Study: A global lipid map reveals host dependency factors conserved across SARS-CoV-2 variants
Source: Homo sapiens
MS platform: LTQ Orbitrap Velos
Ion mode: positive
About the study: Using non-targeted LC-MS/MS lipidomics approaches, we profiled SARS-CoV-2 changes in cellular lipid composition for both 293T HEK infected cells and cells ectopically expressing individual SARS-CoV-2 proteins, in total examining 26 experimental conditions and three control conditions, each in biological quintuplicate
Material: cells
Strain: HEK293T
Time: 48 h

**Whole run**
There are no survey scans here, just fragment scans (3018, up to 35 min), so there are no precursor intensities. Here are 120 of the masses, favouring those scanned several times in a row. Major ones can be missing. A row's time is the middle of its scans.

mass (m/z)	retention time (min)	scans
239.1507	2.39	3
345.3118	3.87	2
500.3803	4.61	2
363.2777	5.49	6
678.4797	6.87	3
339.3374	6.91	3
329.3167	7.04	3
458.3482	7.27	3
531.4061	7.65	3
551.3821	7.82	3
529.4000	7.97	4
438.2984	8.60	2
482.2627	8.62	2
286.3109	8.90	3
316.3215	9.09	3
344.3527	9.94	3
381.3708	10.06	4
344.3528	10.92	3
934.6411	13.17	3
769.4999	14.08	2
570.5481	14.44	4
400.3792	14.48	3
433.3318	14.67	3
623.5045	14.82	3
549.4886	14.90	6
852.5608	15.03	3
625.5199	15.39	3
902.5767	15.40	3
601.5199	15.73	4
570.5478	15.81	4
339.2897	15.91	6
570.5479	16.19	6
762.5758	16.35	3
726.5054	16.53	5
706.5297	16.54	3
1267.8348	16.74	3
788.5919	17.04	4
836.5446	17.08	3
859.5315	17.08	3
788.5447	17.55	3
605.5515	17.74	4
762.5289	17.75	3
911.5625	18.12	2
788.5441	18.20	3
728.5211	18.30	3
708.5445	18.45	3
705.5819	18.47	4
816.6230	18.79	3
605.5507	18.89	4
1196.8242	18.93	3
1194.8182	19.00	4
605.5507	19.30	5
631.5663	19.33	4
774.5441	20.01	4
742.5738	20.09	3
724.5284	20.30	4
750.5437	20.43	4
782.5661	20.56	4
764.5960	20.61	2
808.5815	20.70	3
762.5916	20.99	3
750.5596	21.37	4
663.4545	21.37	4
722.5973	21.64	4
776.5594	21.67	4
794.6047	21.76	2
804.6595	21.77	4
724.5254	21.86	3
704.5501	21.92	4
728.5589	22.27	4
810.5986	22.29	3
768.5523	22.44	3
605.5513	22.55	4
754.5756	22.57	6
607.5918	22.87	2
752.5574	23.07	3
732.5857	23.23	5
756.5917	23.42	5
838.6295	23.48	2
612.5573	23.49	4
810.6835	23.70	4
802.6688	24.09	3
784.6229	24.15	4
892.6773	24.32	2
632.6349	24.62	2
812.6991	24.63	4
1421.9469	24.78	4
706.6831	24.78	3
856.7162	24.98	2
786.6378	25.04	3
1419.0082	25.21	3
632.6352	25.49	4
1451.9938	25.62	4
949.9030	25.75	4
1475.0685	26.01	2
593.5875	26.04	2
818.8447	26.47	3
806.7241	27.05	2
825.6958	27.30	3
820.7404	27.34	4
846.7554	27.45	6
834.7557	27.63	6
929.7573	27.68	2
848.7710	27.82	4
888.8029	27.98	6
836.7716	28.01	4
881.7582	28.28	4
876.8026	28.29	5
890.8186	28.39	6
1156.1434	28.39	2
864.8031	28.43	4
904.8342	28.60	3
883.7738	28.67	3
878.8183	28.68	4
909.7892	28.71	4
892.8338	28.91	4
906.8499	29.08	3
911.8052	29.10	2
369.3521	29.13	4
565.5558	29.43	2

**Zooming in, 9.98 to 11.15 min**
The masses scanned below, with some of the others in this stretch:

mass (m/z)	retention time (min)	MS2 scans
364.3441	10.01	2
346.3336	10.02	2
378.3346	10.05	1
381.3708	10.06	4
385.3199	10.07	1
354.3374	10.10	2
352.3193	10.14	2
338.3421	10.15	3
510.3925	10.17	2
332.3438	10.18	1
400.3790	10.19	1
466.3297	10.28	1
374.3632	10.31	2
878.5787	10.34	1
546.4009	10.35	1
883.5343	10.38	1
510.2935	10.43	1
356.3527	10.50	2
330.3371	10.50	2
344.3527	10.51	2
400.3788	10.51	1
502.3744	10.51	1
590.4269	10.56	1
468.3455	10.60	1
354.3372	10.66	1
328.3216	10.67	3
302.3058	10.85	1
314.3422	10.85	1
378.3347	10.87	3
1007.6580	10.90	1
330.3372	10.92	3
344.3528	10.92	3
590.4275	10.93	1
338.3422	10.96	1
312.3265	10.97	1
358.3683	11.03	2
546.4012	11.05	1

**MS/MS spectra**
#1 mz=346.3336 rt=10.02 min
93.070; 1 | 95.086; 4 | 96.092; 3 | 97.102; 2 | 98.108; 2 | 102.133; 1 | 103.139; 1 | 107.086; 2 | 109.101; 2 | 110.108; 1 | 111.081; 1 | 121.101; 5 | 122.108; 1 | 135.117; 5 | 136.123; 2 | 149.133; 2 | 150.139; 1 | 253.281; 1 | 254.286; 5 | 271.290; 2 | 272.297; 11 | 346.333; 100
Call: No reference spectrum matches. No formula scored well. By mass alone: 135.117 C10H15+, 121.101 C9H13+, 111.081 C7H11O+, 109.101 C8H13+, 107.086 C8H11+, 95.086 C7H11+, 93.070 C7H9+.

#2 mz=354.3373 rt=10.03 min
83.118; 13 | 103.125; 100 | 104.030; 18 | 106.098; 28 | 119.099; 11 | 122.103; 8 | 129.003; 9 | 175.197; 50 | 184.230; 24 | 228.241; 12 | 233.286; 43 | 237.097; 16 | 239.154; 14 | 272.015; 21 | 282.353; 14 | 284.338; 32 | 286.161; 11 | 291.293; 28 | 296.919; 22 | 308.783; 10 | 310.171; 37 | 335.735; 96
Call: Tentative composition C22H44NO2+. This scan alone may not settle the call. Some main peaks are unassigned, so the spectrum may be mixed.

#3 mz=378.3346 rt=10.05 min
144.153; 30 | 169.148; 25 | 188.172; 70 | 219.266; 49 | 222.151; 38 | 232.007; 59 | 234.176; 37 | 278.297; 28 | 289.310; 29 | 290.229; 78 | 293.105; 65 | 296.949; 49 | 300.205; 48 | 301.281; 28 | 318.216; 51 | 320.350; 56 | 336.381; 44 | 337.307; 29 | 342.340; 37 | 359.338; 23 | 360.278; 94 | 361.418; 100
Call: Ion formula C22H45NNaO2+; adduct and structure open. This ion alone may not settle the call. Some main peaks are unassigned, so the spectrum may be mixed.

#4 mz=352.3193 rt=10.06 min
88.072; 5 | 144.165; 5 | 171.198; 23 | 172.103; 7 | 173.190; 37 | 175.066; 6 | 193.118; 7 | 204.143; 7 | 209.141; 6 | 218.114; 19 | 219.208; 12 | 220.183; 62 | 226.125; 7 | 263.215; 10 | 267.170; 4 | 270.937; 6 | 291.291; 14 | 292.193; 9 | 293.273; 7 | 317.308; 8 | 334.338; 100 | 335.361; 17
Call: Tentative composition C20H43NNaO2+. This ion alone may not settle the call. Some main peaks are unassigned, so the spectrum may be mixed.

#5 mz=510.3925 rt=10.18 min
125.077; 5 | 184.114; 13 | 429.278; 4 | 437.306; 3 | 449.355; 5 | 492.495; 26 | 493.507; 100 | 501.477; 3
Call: Tentative composition C26H57NO6P+. Some main peaks are unassigned, so the spectrum may be mixed.

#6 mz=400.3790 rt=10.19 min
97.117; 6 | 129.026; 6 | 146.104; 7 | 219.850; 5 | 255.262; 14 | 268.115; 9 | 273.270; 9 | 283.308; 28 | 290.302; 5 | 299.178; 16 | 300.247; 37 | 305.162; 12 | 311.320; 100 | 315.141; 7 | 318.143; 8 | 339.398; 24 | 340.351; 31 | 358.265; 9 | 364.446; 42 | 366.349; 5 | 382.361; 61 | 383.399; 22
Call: Likely formula C24H49NO3 ([M+H]+, ion C24H50NO3+). Some main peaks are unassigned, so the spectrum may be mixed.

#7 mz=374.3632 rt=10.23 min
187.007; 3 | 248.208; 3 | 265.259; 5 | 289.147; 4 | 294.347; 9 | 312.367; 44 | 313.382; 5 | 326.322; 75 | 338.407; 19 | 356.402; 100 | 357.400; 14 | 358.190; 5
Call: Tentative composition C22H48NO3+. Some main peaks are unassigned, so the spectrum may be mixed.

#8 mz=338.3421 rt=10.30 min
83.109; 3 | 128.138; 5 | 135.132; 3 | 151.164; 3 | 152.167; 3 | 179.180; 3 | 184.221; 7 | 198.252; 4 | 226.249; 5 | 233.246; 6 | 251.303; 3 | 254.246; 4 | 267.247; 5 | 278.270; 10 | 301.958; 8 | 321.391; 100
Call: Tentative composition C22H44NO+. This scan alone may not settle the call. Some main peaks are unassigned, so the spectrum may be mixed.

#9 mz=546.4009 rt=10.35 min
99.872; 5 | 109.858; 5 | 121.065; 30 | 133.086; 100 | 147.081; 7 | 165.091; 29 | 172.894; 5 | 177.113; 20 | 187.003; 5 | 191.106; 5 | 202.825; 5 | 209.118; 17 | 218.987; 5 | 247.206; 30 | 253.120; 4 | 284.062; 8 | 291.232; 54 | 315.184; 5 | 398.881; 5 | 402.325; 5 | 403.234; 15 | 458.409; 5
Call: [M+NH4]+ of C29H52O8; a weak lead is CCCCCCCCCc1ccc(OCCOCCOCCOCCOCCOCCOCCO)cc1 or something close to it.
Peaks:
121.065 C8H9O+
147.081 C10H11O+
165.091 C10H13O2+
191.106 C12H15O2+
209.118 C12H17O3+
247.206 C17H27O+
291.232 C19H31O2+
403.234 C20H35O8+
Structure candidates for C29H52O8 [M+NH4]+, most likely first:
CCCCCCCCCc1ccc(OCCOCCOCCOCCOCCOCCOCCO)cc1 (0.21)
CCCCCCC(C)(C)c1ccc(OCCOCCOCCOCCOCCOCCOCCO)cc1 (0.17)
other (0.62)

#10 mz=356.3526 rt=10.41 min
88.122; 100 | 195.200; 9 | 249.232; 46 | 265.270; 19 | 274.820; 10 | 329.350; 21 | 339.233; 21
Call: Ion formula C22H46NO2+; adduct and structure open. Some main peaks are unassigned, so the spectrum may be mixed.

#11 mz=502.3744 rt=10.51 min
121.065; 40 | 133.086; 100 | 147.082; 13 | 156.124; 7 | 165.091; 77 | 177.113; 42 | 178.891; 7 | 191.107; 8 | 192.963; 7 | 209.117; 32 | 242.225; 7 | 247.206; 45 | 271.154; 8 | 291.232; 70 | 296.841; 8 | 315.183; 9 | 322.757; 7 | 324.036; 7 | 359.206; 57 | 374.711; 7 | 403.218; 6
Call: [M+NH4]+ of C27H48O7; a weak lead is CCCCCCCCCc1ccc(OCCOCCOCCOCCOCCOCCO)cc1 or something close to it. Class: Benzene and substituted derivatives.
Peaks:
121.065 C8H9O+
165.091 C10H13O2+
191.107 C12H15O2+
209.117 C12H17O3+
247.206 C17H27O+
271.154 C14H23O5+
359.206 C18H31O7+
Structure candidates for C27H48O7 [M+NH4]+, most likely first:
CCCCCCCCCc1ccc(OCCOCCOCCOCCOCCOCCO)cc1 (0.37)
CCCCCCC(C)(C)c1ccc(OCCOCCOCCOCCOCCOCCO)cc1 (0.29)
CCC(C)CCC(CC)c1ccc(OCCOCCOCCOCCOCCOCCO)cc1 (0.04)
other (0.30)

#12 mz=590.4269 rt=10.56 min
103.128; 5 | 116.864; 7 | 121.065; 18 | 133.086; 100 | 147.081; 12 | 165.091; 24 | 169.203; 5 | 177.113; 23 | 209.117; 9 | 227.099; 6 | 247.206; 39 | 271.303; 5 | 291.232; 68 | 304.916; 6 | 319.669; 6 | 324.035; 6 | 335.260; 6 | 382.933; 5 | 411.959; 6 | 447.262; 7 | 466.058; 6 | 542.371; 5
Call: [M+NH4]+ of C31H56O9; a weak lead is CCCCCCCCCc1ccc(OCCOCCOCCOCCOCCOCCOCCOCCO)cc1 or something close to it.
Peaks:
121.065 C8H9O+
147.081 C10H11O+
165.091 C10H13O2+
209.117 C12H17O3+
247.206 C17H27O+
291.232 C19H31O2+
542.371 C29H52NO8+
Structure candidates for C31H56O9 [M+NH4]+, most likely first:
CCCCCCCCCc1ccc(OCCOCCOCCOCCOCCOCCOCCOCCO)cc1 (0.33)
CCC(C)CCC(CC)c1ccc(OCCOCCOCCOCCOCCOCCOCCOCCO)cc1 (0.04)
CCCCCCC(C)(C)c1ccc(OCCOCCOCCOCCOCCOCCOCCOCCO)cc1 (0.04)
CCCCC(CCCC)c1ccc(OCCOCCOCCOCCOCCOCCOCCOCCO)cc1 (0.03)
other (0.56)

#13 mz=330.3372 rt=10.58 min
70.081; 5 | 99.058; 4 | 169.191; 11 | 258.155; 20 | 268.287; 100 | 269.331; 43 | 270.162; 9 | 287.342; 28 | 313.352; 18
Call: Tentative composition C20H44NO2+. Some main peaks are unassigned, so the spectrum may be mixed.

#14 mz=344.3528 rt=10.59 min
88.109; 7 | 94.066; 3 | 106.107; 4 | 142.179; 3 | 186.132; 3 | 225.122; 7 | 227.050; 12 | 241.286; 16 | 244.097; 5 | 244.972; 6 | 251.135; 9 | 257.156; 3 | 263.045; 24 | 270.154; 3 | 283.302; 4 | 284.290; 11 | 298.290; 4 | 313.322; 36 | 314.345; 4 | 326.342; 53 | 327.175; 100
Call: Tentative composition C21H46NO2+. Some main peaks are unassigned, so the spectrum may be mixed.

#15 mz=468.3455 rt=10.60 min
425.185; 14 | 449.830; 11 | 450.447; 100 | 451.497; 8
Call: Tentative composition C23H51NO6P+. Some main peaks are unassigned, so the spectrum may be mixed.

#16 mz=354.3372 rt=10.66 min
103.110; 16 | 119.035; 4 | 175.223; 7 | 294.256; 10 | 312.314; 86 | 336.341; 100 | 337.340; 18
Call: Ion formula C22H44NO2+; adduct and structure open. This scan alone may not settle the call. Some main peaks are unassigned, so the spectrum may be mixed.

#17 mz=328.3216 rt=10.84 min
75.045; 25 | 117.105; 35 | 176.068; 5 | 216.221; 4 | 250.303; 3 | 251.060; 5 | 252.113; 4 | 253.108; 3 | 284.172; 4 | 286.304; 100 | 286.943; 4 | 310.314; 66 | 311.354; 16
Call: Ion formula C20H42NO2+; adduct and structure open. This scan alone may not settle the call. Some main peaks are unassigned, so the spectrum may be mixed.

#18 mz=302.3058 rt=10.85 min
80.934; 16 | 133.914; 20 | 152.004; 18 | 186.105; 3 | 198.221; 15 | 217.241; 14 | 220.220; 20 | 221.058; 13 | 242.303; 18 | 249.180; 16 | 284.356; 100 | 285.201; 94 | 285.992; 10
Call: Ion formula C18H40NO2+; adduct and structure open. Some main peaks are unassigned, so the spectrum may be mixed.

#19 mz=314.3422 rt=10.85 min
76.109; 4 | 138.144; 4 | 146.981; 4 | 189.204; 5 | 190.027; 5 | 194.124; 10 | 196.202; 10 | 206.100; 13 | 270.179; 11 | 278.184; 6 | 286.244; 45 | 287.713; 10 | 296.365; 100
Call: Tentative composition C20H44NO+. Some main peaks are unassigned, so the spectrum may be mixed.

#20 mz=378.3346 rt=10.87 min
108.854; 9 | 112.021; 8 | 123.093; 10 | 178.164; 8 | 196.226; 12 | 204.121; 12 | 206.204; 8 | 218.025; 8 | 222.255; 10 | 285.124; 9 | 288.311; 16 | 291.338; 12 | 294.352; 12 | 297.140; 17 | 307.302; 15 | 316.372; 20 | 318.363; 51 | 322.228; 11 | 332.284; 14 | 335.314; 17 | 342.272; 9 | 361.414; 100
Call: Ion formula C22H45NNaO2+; adduct and structure open. This ion alone may not settle the call. Some main peaks are unassigned, so the spectrum may be mixed.

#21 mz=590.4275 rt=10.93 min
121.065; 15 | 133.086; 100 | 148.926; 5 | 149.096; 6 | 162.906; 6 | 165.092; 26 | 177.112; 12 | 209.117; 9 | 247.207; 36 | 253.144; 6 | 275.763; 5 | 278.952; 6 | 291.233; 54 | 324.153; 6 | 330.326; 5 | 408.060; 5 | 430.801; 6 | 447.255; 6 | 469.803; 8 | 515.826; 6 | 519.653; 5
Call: [M+NH4]+ of C31H56O9; a weak lead is CCCCCCCCCc1ccc(OCCOCCOCCOCCOCCOCCOCCOCCO)cc1 or something close to it.
Peaks:
121.065 C8H9O+
149.096 C10H13O+
165.092 C10H13O2+
209.117 C12H17O3+
247.207 C17H27O+
253.144 C14H21O4+
291.233 C19H31O2+
Structure candidates for C31H56O9 [M+NH4]+, most likely first:
CCCCCCCCCc1ccc(OCCOCCOCCOCCOCCOCCOCCOCCO)cc1 (0.33)
CCC(C)CCC(CC)c1ccc(OCCOCCOCCOCCOCCOCCOCCOCCO)cc1 (0.04)
CCCCCCC(C)(C)c1ccc(OCCOCCOCCOCCOCCOCCOCCOCCO)cc1 (0.04)
CCCCC(CCCC)c1ccc(OCCOCCOCCOCCOCCOCCOCCOCCO)cc1 (0.03)
other (0.56)

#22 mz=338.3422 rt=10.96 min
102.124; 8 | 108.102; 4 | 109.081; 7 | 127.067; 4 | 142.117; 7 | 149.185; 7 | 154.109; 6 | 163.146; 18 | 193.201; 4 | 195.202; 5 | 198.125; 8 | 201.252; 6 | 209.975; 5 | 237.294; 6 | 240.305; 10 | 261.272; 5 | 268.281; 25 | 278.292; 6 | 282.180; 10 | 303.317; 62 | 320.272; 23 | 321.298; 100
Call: Tentative composition C22H44NO+. This scan alone may not settle the call. Some main peaks are unassigned, so the spectrum may be mixed.

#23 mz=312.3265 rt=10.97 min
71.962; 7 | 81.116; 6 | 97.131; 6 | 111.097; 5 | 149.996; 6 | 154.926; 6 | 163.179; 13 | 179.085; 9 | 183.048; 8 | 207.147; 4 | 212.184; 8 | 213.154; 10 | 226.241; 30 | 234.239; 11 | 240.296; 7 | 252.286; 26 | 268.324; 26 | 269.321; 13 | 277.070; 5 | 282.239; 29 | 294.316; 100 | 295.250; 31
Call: Ion formula C20H42NO+; adduct and structure open. Some main peaks are unassigned, so the spectrum may be mixed.

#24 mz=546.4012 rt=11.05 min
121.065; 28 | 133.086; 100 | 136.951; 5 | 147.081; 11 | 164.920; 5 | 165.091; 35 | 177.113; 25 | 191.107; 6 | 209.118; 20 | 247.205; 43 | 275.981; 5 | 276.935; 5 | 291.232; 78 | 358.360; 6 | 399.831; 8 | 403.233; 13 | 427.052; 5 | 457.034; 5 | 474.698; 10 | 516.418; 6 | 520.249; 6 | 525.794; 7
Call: [M+NH4]+ of C29H52O8; a weak lead is CCCCCCCCCc1ccc(OCCOCCOCCOCCOCCOCCOCCO)cc1 or something close to it.
Peaks:
121.065 C8H9O+
147.081 C10H11O+
165.091 C10H13O2+
191.107 C12H15O2+
209.118 C12H17O3+
247.205 C17H27O+
291.232 C19H31O2+
403.233 C20H35O8+
Structure candidates for C29H52O8 [M+NH4]+, most likely first:
CCCCCCCCCc1ccc(OCCOCCOCCOCCOCCOCCOCCO)cc1 (0.21)
CCCCCCC(C)(C)c1ccc(OCCOCCOCCOCCOCCOCCOCCO)cc1 (0.17)
other (0.62)

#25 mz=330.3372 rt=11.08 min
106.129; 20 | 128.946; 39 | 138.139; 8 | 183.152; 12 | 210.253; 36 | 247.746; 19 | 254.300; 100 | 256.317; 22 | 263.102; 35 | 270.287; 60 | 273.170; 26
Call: Tentative composition C20H44NO2+. Some main peaks are unassigned, so the spectrum may be mixed.

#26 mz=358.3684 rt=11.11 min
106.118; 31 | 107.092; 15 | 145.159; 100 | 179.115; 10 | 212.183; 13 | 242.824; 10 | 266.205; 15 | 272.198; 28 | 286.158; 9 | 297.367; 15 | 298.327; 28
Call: [M+NH4]+ of C22H44O2; a weak lead is Butyl stearate, CCCCCCCCCCCCCCCCCC(=O)OCCCC or something close to it.

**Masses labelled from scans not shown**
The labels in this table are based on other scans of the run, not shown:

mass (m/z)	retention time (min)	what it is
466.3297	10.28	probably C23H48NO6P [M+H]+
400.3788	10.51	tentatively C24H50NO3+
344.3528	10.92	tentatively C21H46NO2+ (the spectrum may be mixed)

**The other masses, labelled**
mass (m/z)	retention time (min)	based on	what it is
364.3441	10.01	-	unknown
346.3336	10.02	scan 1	unknown
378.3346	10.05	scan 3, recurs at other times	probably C22H45NNaO2+ (the spectrum may be mixed) (perhaps background, or a peak's tail)
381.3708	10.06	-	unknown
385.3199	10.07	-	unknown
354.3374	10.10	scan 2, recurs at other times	tentatively C22H44NO2+ (the spectrum may be mixed) (perhaps background, or a peak's tail)
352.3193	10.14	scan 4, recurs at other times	tentatively C20H43NNaO2+ (the spectrum may be mixed) (perhaps background, or a peak's tail)
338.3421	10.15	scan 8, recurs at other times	tentatively C22H44NO+ (the spectrum may be mixed) (perhaps background, or a peak's tail)
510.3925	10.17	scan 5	tentatively C26H57NO6P+ (the spectrum may be mixed)
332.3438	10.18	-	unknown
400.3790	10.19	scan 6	probably C24H49NO3 [M+H]+ (the spectrum may be mixed)
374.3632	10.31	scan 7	tentatively C22H48NO3+ (the spectrum may be mixed)
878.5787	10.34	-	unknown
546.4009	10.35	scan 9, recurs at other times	tentatively CCCCCCCCCc1ccc(OCCOCCOCCOCCOCCOCCOCCO)cc1 or an isomer, C29H52O8 [M+NH4]+, usually a lab contaminant (perhaps background, or a peak's tail)
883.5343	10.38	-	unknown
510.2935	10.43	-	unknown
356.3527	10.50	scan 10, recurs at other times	probably C22H46NO2+ (the spectrum may be mixed) (perhaps background, or a peak's tail)
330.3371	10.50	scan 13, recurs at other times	tentatively C20H44NO2+ (the spectrum may be mixed) (perhaps background, or a peak's tail)
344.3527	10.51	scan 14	tentatively C21H46NO2+ (the spectrum may be mixed)
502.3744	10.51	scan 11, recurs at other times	tentatively CCCCCCCCCc1ccc(OCCOCCOCCOCCOCCOCCO)cc1 or an isomer, C27H48O7 [M+NH4]+, usually a lab contaminant (perhaps background, or a peak's tail)
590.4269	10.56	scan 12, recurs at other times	tentatively CCCCCCCCCc1ccc(OCCOCCOCCOCCOCCOCCOCCOCCO)cc1 or an isomer, C31H56O9 [M+NH4]+, usually a lab contaminant (perhaps background, or a peak's tail)
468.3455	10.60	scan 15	tentatively C23H51NO6P+ (the spectrum may be mixed)
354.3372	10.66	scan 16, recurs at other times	probably C22H44NO2+ (the spectrum may be mixed) (perhaps background, or a peak's tail)
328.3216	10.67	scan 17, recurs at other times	probably C20H42NO2+ (the spectrum may be mixed) (perhaps background, or a peak's tail)
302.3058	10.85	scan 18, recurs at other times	probably C18H40NO2+ (the spectrum may be mixed) (perhaps background, or a peak's tail)
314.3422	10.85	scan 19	tentatively C20H44NO+ (the spectrum may be mixed)
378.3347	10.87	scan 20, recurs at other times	probably C22H45NNaO2+ (the spectrum may be mixed) (perhaps background, or a peak's tail)
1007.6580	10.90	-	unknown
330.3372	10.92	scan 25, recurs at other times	tentatively C20H44NO2+ (the spectrum may be mixed) (perhaps background, or a peak's tail)
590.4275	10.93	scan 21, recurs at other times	tentatively CCCCCCCCCc1ccc(OCCOCCOCCOCCOCCOCCOCCOCCO)cc1 or an isomer, C31H56O9 [M+NH4]+, usually a lab contaminant (perhaps background, or a peak's tail)
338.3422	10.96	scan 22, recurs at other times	tentatively C22H44NO+ (the spectrum may be mixed) (perhaps background, or a peak's tail)
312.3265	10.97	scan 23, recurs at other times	probably C20H42NO+ (the spectrum may be mixed) (perhaps background, or a peak's tail)
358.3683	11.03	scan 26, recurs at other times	tentatively Butyl stearate or an isomer, C22H44O2 [M+NH4]+ (perhaps background, or a peak's tail)
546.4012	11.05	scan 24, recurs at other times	tentatively CCCCCCCCCc1ccc(OCCOCCOCCOCCOCCOCCOCCO)cc1 or an isomer, C29H52O8 [M+NH4]+, usually a lab contaminant (perhaps background, or a peak's tail)